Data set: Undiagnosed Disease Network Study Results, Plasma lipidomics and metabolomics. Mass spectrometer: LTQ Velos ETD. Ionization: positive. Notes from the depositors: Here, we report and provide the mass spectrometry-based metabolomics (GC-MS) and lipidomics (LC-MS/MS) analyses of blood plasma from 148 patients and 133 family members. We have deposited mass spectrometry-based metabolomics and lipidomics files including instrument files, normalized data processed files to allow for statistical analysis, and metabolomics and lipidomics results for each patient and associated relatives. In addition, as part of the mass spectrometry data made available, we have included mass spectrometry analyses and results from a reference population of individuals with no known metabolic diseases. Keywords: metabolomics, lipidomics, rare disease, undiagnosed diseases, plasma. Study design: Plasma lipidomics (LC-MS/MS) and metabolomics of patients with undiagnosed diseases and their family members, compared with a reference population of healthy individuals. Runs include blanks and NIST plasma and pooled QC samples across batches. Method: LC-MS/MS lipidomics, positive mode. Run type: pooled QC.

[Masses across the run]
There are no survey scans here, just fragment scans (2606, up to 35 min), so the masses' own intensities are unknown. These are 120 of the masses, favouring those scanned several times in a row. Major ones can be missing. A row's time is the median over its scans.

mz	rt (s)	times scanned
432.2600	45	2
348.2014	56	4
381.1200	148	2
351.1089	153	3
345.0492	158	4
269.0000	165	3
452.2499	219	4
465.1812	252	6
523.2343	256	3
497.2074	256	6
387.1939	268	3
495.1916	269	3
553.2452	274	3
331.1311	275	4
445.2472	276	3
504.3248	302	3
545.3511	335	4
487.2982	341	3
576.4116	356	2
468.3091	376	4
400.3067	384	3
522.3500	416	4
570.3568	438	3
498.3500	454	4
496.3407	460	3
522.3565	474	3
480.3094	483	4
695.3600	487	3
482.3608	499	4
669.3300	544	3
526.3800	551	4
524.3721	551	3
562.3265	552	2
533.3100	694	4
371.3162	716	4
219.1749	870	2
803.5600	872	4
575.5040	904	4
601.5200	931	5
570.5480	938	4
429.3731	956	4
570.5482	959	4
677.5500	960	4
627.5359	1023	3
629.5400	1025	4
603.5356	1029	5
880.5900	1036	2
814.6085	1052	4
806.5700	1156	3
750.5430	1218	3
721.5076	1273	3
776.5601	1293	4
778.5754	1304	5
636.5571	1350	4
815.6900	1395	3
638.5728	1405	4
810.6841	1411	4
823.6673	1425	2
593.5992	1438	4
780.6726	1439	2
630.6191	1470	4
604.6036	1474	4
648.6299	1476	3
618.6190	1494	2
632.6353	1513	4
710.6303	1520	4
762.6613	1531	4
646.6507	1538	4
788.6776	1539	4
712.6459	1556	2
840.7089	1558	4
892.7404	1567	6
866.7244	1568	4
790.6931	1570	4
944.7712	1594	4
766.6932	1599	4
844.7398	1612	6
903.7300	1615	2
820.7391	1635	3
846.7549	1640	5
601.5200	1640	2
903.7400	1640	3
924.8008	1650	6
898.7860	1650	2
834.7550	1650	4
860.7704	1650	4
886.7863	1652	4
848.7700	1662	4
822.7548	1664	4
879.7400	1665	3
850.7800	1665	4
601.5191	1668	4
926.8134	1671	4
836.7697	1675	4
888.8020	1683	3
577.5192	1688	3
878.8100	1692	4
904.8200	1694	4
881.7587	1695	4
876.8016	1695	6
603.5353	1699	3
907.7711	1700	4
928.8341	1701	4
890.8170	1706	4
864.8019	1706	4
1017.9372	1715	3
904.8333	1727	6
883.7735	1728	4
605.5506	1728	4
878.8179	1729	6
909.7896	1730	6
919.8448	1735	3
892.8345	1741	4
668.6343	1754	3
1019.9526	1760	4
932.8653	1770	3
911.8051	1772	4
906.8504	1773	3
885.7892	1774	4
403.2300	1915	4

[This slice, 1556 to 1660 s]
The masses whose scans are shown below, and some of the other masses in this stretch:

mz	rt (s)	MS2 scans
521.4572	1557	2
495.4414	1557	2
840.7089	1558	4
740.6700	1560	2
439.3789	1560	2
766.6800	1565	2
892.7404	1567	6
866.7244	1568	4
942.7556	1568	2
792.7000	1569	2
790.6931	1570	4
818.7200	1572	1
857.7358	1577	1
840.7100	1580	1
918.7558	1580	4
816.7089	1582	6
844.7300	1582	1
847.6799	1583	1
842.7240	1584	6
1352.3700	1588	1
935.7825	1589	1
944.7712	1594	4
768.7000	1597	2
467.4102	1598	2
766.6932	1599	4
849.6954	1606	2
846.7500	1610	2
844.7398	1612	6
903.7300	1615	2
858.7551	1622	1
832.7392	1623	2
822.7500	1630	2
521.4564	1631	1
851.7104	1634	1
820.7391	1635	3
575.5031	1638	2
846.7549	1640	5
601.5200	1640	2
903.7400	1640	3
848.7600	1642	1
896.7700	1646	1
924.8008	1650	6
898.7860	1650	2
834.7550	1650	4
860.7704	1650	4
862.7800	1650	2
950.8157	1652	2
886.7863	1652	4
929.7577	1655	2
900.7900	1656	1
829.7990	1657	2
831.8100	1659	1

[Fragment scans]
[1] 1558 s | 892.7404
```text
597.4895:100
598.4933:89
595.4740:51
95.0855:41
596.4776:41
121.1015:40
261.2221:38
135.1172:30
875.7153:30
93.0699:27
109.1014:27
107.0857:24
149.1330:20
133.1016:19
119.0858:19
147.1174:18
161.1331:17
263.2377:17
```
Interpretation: Lipid: TG 54:8 (C57H94O6, [M+NH4]+).
Annotated peaks: 875.7153 C57H95O6+ (NH3 lost); 597.4895 C39H65O4+; 595.4740 C39H63O4+; 263.2377 C18H31O+; 261.2221 C18H29O+; 161.1331 C12H17+; 149.1330 C11H17+; 147.1174 C11H15+; 135.1172 C10H15+; 133.1016 C10H13+; 121.1015 C9H13+; 119.0858 C9H11+; 109.1014 C8H13+; 107.0857 C8H11+; 95.0855 C7H11+; 93.0699 C7H9+

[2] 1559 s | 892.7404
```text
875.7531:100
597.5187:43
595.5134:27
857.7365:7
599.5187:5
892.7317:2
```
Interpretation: Best ion formula, uncertain: C57H98NO6+. A better scan would help confirm this. Much of the strong signal is not assigned to this ion.

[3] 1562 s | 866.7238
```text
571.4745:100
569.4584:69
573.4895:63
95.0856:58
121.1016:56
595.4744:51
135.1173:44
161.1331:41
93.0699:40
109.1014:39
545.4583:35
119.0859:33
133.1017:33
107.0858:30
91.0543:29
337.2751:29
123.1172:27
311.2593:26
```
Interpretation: Level 3: TG 52:7 | C55H92O6 | [M+NH4]+. Sum composition; the individual chains are not resolved.
Annotated peaks: 595.4744 C39H63O4+; 573.4895 C37H65O4+; 571.4745 C37H63O4+; 569.4584 C37H61O4+; 545.4583 C35H61O4+; 337.2751 C21H37O3+; 311.2593 C19H35O3+; 161.1331 C12H17+; 135.1173 C10H15+; 133.1017 C10H13+; 123.1172 C9H15+; 121.1016 C9H13+; 119.0859 C9H11+; 109.1014 C8H13+; 107.0858 C8H11+; 95.0856 C7H11+; 93.0699 C7H9+; 91.0543 C7H7+

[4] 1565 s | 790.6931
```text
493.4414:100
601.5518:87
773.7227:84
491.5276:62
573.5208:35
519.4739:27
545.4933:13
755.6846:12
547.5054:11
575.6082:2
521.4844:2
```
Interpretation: Composition C49H92NO6+; not identified further. A better scan would help confirm this.

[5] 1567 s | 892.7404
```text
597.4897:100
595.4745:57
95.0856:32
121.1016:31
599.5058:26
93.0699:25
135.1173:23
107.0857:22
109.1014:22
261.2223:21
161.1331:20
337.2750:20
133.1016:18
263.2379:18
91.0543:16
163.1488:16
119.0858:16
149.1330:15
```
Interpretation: triacylglycerol; TG 54:8; C57H94O6; [M+NH4]+. Only the total of carbons and double bonds is known.
Annotated peaks: 599.5058 C39H67O4+; 597.4897 C39H65O4+; 595.4745 C39H63O4+; 337.2750 C21H37O3+; 263.2379 C18H31O+; 261.2223 C18H29O+; 163.1488 C12H19+; 161.1331 C12H17+; 149.1330 C11H17+; 135.1173 C10H15+; 133.1016 C10H13+; 121.1016 C9H13+; 119.0858 C9H11+; 109.1014 C8H13+; 107.0857 C8H11+; 95.0856 C7H11+; 93.0699 C7H9+; 91.0543 C7H7+

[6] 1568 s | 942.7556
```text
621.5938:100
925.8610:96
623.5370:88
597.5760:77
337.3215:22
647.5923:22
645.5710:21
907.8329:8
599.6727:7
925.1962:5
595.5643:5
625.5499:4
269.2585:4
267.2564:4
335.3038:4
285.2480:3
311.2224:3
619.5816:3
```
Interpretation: Best ion formula, uncertain: C61H100NO6+.

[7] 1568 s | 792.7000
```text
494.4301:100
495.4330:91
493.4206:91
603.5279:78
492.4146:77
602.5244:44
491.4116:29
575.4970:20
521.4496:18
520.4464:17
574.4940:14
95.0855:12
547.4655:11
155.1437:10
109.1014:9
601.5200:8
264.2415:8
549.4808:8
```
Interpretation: Best ion formula, uncertain: C49H92NO6+. What was isolated is the M+2 isotope of that ion.

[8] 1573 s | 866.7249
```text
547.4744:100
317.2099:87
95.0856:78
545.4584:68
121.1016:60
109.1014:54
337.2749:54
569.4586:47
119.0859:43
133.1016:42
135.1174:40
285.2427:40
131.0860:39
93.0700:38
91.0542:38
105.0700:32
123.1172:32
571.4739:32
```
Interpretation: [M+NH4]+ of TG 52:7, C55H92O6 (rule-based lipid annotation).
Annotated peaks: 571.4739 C37H63O4+; 569.4586 C37H61O4+; 547.4744 C35H63O4+; 545.4584 C35H61O4+; 337.2749 C21H37O3+; 285.2427 C17H33O3+; 135.1174 C10H15+; 133.1016 C10H13+; 131.0860 C10H11+; 123.1172 C9H15+; 121.1016 C9H13+; 119.0859 C9H11+; 109.1014 C8H13+; 105.0700 C8H9+; 95.0856 C7H11+; 93.0700 C7H9+; 91.0542 C7H7+

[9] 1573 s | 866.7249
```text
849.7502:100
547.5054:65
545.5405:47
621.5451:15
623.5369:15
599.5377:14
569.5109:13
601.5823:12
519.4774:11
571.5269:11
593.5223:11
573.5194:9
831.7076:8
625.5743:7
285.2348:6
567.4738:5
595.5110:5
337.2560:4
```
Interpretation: Best ion formula, uncertain: C55H96NO6+.

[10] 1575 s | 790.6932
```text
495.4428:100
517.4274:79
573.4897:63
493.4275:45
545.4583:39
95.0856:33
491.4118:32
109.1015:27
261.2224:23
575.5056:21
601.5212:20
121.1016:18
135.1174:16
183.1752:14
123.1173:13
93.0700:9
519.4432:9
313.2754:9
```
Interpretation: triacylglycerol; TG 46:3; C49H88O6; [M+NH4]+.
Annotated peaks: 601.5212 C39H69O4+ (C10H23NO2 lost); 575.5056 C37H67O4+; 573.4897 C37H65O4+; 545.4583 C35H61O4+; 519.4432 C33H59O4+; 517.4274 C33H57O4+; 495.4428 C31H59O4+; 493.4275 C31H57O4+; 491.4118 C31H55O4+; 313.2754 C19H37O3+; 261.2224 C18H29O+; 183.1752 C12H23O+; 135.1174 C10H15+; 123.1173 C9H15+; 121.1016 C9H13+; 109.1015 C8H13+; 95.0856 C7H11+; 93.0700 C7H9+

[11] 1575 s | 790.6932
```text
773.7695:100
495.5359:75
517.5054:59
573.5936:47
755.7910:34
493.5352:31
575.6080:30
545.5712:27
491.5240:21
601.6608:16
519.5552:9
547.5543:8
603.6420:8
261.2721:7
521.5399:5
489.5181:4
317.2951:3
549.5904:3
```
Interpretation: Best ion formula, uncertain: C49H92NO6+. A better scan would help confirm this.

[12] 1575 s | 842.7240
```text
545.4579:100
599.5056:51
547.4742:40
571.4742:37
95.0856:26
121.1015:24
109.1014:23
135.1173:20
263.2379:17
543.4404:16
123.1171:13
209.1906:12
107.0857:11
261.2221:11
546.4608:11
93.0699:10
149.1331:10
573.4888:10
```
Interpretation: [M+NH4]+ of TG 50:5, C53H92O6 (rule-based lipid annotation). Only the total of carbons and double bonds is known.
Annotated peaks: 599.5056 C39H67O4+; 573.4888 C37H65O4+; 571.4742 C37H63O4+; 547.4742 C35H63O4+; 545.4579 C35H61O4+; 543.4404 C35H59O4+; 263.2379 C18H31O+; 261.2221 C18H29O+; 209.1906 C14H25O+; 149.1331 C11H17+; 135.1173 C10H15+; 123.1171 C9H15+; 121.1015 C9H13+; 109.1014 C8H13+; 107.0857 C8H11+; 95.0856 C7H11+; 93.0699 C7H9+

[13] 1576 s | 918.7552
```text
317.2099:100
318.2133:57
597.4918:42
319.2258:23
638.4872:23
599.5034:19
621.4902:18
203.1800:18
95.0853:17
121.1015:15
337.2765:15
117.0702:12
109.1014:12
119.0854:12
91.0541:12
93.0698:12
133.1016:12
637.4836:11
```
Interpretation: Composition C59H100NO6+; not identified further.
Annotated peaks: 637.4836 C41H65O5+; 621.4902 C41H65O4+; 599.5034 C39H67O4+; 337.2765 C24H35N+•; 203.1800 C15H23+; 133.1016 C10H13+; 121.1015 C9H13+; 119.0854 C9H11+; 117.0702 C9H9+; 109.1014 C8H13+; 95.0853 C7H11+; 93.0698 C7H9+; 91.0541 C7H7+

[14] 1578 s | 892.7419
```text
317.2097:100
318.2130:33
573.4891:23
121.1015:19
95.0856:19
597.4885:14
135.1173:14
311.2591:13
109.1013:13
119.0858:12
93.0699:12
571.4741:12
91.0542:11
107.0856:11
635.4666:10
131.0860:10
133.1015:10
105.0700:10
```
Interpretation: Composition C57H98NO6+; not identified further. Likely class: Glycerolipids.
Annotated peaks: 635.4666 C41H63O5+; 597.4885 C39H65O4+; 573.4891 C37H65O4+; 571.4741 C37H63O4+; 311.2591 C19H35O3+; 135.1173 C10H15+; 133.1015 C10H13+; 131.0860 C10H11+; 121.1015 C9H13+; 119.0858 C9H11+; 109.1013 C8H13+; 107.0856 C8H11+; 105.0700 C8H9+; 95.0856 C7H11+; 93.0699 C7H9+; 91.0542 C7H7+

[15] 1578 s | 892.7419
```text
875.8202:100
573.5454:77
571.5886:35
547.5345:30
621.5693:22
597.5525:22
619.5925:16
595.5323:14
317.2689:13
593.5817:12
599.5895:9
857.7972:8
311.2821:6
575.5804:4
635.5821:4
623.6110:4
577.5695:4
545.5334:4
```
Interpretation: Best ion formula, uncertain: C57H98NO6+.
Annotated peaks: 595.5323 C37H71O5+; 573.5454 C35H73O5+; 317.2689 C18H37O4+

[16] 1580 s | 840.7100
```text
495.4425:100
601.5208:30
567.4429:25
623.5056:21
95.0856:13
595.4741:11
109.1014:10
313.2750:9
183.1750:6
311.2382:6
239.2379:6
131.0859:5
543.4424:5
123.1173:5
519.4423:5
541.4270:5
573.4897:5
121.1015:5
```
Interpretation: [M+NH4]+ of TG 50:6, C53H90O6 (rule-based lipid annotation).
Annotated peaks: 623.5056 C41H67O4+; 601.5208 C39H69O4+; 595.4741 C39H63O4+; 573.4897 C37H65O4+; 567.4429 C37H59O4+; 543.4424 C35H59O4+; 541.4270 C35H57O4+; 519.4423 C33H59O4+; 495.4425 C31H59O4+; 313.2750 C19H37O3+; 311.2382 C22H31O+; 239.2379 C16H31O+; 183.1750 C12H23O+; 131.0859 C10H11+; 123.1173 C9H15+; 121.1015 C9H13+; 109.1014 C8H13+; 95.0856 C7H11+

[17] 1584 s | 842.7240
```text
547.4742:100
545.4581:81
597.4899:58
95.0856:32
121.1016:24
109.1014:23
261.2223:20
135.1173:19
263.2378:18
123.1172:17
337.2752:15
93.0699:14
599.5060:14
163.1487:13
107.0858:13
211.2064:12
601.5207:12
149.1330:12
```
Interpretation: triacylglycerol; TG 50:5; C53H92O6; [M+NH4]+. Sum composition; the individual chains are not resolved.
Annotated peaks: 601.5207 C39H69O4+; 599.5060 C39H67O4+; 597.4899 C39H65O4+; 547.4742 C35H63O4+; 545.4581 C35H61O4+; 337.2752 C21H37O3+; 263.2378 C18H31O+; 261.2223 C18H29O+; 211.2064 C14H27O+; 163.1487 C12H19+; 149.1330 C11H17+; 135.1173 C10H15+; 123.1172 C9H15+; 121.1016 C9H13+; 109.1014 C8H13+; 107.0858 C8H11+; 95.0856 C7H11+; 93.0699 C7H9+

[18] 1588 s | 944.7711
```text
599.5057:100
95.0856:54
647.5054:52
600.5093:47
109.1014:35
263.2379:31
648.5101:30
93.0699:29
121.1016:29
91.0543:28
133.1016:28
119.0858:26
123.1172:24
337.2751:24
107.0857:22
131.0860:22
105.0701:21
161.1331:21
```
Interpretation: Lipid: TG 58:10 (C61H98O6, [M+NH4]+). Only the total of carbons and double bonds is known.
Annotated peaks: 648.5101 C43H68O4+•; 647.5054 C43H67O4+; 599.5057 C39H67O4+; 337.2751 C21H37O3+; 263.2379 C18H31O+; 161.1331 C12H17+; 133.1016 C10H13+; 131.0860 C10H11+; 123.1172 C9H15+; 121.1016 C9H13+; 119.0858 C9H11+; 109.1014 C8H13+; 107.0857 C8H11+; 105.0701 C8H9+; 95.0856 C7H11+; 93.0699 C7H9+; 91.0543 C7H7+

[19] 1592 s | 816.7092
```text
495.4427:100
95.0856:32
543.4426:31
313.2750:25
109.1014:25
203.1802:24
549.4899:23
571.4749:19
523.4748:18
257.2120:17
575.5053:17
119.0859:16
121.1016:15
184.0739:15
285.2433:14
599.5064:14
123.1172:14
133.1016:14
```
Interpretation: triacylglycerol; TG 48:4; C51H90O6; [M+NH4]+.
Annotated peaks: 599.5064 C39H67O4+; 575.5053 C37H67O4+; 571.4749 C37H63O4+; 549.4899 C35H65O4+; 543.4426 C35H59O4+; 523.4748 C33H63O4+; 495.4427 C31H59O4+; 313.2750 C19H37O3+; 285.2433 C17H33O3+; 257.2120 C15H29O3+; 203.1802 C15H23+; 133.1016 C10H13+; 123.1172 C9H15+; 121.1016 C9H13+; 119.0859 C9H11+; 109.1014 C8H13+; 95.0856 C7H11+

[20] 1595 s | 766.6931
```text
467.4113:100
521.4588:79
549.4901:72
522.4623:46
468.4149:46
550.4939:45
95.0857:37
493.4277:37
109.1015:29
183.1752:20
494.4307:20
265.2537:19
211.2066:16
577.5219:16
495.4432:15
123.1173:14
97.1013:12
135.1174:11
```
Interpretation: Level 3: TG 44:1 | C47H88O6 | [M+NH4]+. Sum composition; the individual chains are not resolved.
Annotated peaks: 577.5219 C37H69O4+ (C10H23NO2 lost); 549.4901 C35H65O4+; 521.4588 C33H61O4+; 495.4432 C31H59O4+; 493.4277 C31H57O4+; 467.4113 C29H55O4+; 265.2537 C18H33O+; 211.2066 C14H27O+; 183.1752 C12H23O+; 135.1174 C10H15+; 123.1173 C9H15+; 109.1015 C8H13+; 97.1013 C7H13+; 95.0857 C7H11+

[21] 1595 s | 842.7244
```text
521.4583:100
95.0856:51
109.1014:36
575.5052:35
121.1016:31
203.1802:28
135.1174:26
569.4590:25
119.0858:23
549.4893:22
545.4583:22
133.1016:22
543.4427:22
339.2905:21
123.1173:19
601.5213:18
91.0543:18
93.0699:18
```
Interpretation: Level 3: TG 50:5 | C53H92O6 | [M+NH4]+. Only the total of carbons and double bonds is known.
Annotated peaks: 601.5213 C39H69O4+; 575.5052 C37H67O4+; 569.4590 C37H61O4+; 549.4893 C35H65O4+; 545.4583 C35H61O4+; 543.4427 C35H59O4+; 521.4583 C33H61O4+; 339.2905 C21H39O3+; 203.1802 C15H23+; 135.1174 C10H15+; 133.1016 C10H13+; 123.1173 C9H15+; 121.1016 C9H13+; 119.0858 C9H11+; 109.1014 C8H13+; 95.0856 C7H11+; 93.0699 C7H9+; 91.0543 C7H7+

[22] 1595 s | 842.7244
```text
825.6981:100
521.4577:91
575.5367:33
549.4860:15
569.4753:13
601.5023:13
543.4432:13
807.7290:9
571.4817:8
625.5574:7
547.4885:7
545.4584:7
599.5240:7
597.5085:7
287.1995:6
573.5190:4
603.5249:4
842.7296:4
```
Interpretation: Best ion formula, uncertain: C53H96NO6+.
Annotated peaks: 842.7296 C53H96NO6+ (precursor); 825.6981 C53H93O6+ (NH3 lost); 625.5574 C42H73O3+; 599.5240 C36H71O6+; 597.5085 C36H69O6+; 545.4584 C35H61O4+; 543.4432 C35H59O4+; 521.4577 C33H61O4+

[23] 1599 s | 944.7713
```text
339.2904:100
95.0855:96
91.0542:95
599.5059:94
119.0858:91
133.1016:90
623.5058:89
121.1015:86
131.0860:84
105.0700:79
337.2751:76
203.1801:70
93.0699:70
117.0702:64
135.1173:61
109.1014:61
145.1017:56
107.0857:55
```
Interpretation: triacylglycerol; TG 58:10; C61H98O6; [M+NH4]+.
Annotated peaks: 623.5058 C41H67O4+; 599.5059 C39H67O4+; 339.2904 C21H39O3+; 337.2751 C21H37O3+; 203.1801 C15H23+; 145.1017 C11H13+; 135.1173 C10H15+; 133.1016 C10H13+; 131.0860 C10H11+; 121.1015 C9H13+; 119.0858 C9H11+; 117.0702 C9H9+; 109.1014 C8H13+; 107.0857 C8H11+; 105.0700 C8H9+; 95.0855 C7H11+; 93.0699 C7H9+; 91.0542 C7H7+

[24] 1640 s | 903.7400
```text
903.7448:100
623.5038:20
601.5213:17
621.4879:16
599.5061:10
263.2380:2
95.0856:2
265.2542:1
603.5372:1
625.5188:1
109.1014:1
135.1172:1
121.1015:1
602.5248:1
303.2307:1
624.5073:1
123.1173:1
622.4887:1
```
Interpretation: Likely formula C57H100O6 ([M+Na]+, ion C57H100NaO6+). Likely class: Glycerolipids.
Annotated peaks: 903.7448 C57H100NaO6+ (precursor); 603.5372 C39H71O4+; 601.5213 C39H69O4+; 599.5061 C39H67O4+; 303.2307 C18H32NaO2+; 265.2542 C18H33O+; 263.2380 C18H31O+; 135.1172 C10H15+; 123.1173 C9H15+; 121.1015 C9H13+; 109.1014 C8H13+; 95.0856 C7H11+

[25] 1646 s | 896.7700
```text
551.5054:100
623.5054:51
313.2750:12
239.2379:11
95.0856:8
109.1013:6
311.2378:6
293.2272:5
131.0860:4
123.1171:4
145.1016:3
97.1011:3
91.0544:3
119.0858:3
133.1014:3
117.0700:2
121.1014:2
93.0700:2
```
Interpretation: Lipid: TG 54:6 (C57H98O6, [M+NH4]+). Only the total of carbons and double bonds is known.
Annotated peaks: 623.5054 C41H67O4+; 551.5054 C35H67O4+; 313.2750 C19H37O3+; 311.2378 C22H31O+; 293.2272 C22H29+; 239.2379 C16H31O+; 131.0860 C10H11+; 123.1171 C9H15+; 109.1013 C8H13+; 95.0856 C7H11+

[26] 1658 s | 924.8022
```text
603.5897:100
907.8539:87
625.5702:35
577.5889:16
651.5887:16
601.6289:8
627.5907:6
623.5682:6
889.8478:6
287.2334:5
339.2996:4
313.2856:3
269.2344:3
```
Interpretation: Composition C59H106NO6+; not identified further. A better scan would help confirm this.

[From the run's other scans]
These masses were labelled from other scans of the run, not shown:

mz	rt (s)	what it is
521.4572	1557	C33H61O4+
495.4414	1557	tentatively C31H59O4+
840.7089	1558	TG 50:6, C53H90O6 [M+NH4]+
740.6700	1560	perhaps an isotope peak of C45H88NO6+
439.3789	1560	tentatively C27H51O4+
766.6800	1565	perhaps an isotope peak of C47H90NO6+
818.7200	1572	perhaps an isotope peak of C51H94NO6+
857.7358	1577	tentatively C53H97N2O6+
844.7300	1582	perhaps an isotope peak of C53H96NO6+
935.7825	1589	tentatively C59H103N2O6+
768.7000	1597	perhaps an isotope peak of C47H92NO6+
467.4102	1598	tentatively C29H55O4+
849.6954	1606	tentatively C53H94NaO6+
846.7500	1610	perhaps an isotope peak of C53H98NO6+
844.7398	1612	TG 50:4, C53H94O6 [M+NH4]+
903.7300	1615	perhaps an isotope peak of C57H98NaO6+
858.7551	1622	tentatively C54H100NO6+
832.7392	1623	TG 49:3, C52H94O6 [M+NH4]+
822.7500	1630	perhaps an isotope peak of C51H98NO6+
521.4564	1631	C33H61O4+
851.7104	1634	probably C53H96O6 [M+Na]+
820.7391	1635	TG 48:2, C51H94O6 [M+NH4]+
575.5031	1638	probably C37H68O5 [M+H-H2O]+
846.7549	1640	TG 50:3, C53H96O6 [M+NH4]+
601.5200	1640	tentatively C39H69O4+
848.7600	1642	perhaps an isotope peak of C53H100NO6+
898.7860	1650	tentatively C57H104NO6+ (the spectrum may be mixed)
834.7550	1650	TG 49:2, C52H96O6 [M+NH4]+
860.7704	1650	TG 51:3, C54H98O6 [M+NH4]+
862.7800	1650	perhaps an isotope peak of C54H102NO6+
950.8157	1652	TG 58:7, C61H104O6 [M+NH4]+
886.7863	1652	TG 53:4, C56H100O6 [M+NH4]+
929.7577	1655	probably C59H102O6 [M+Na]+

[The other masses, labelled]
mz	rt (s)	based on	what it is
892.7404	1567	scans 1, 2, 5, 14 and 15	TG 54:8, C57H94O6 [M+NH4]+
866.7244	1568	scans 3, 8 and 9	TG 52:7, C55H92O6 [M+NH4]+
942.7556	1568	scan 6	tentatively C61H100NO6+
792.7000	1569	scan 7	perhaps an isotope peak of C49H92NO6+
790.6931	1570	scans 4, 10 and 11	TG 46:3, C49H88O6 [M+NH4]+
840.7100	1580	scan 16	TG 50:6, C53H90O6 [M+NH4]+
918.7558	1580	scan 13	C59H100NO6+
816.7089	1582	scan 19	TG 48:4, C51H90O6 [M+NH4]+
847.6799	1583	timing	probably [M+Na]+ of the molecule that gives 842.7240 (TG 50:5)
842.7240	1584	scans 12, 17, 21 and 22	TG 50:5, C53H92O6 [M+NH4]+
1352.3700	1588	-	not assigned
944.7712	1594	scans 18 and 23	TG 58:10, C61H98O6 [M+NH4]+
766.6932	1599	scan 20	TG 44:1, C47H88O6 [M+NH4]+
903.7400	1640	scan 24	probably C57H100O6 [M+Na]+
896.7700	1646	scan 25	TG 54:6, C57H98O6 [M+NH4]+
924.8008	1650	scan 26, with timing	probably [M+NH4]+ of the molecule that gives 929.7577 (C59H102O6)
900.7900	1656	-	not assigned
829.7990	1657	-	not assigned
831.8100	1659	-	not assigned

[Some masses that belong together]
- At 1584 s, 2 masses probably come from one molecule, TG 50:5 (C53H92O6): 842.7240 [M+NH4]+ and 847.6799 [M+Na]+.
- At 1655 s, 2 masses probably come from one molecule, C59H102O6: 929.7577 [M+Na]+ and 924.8008 [M+NH4]+.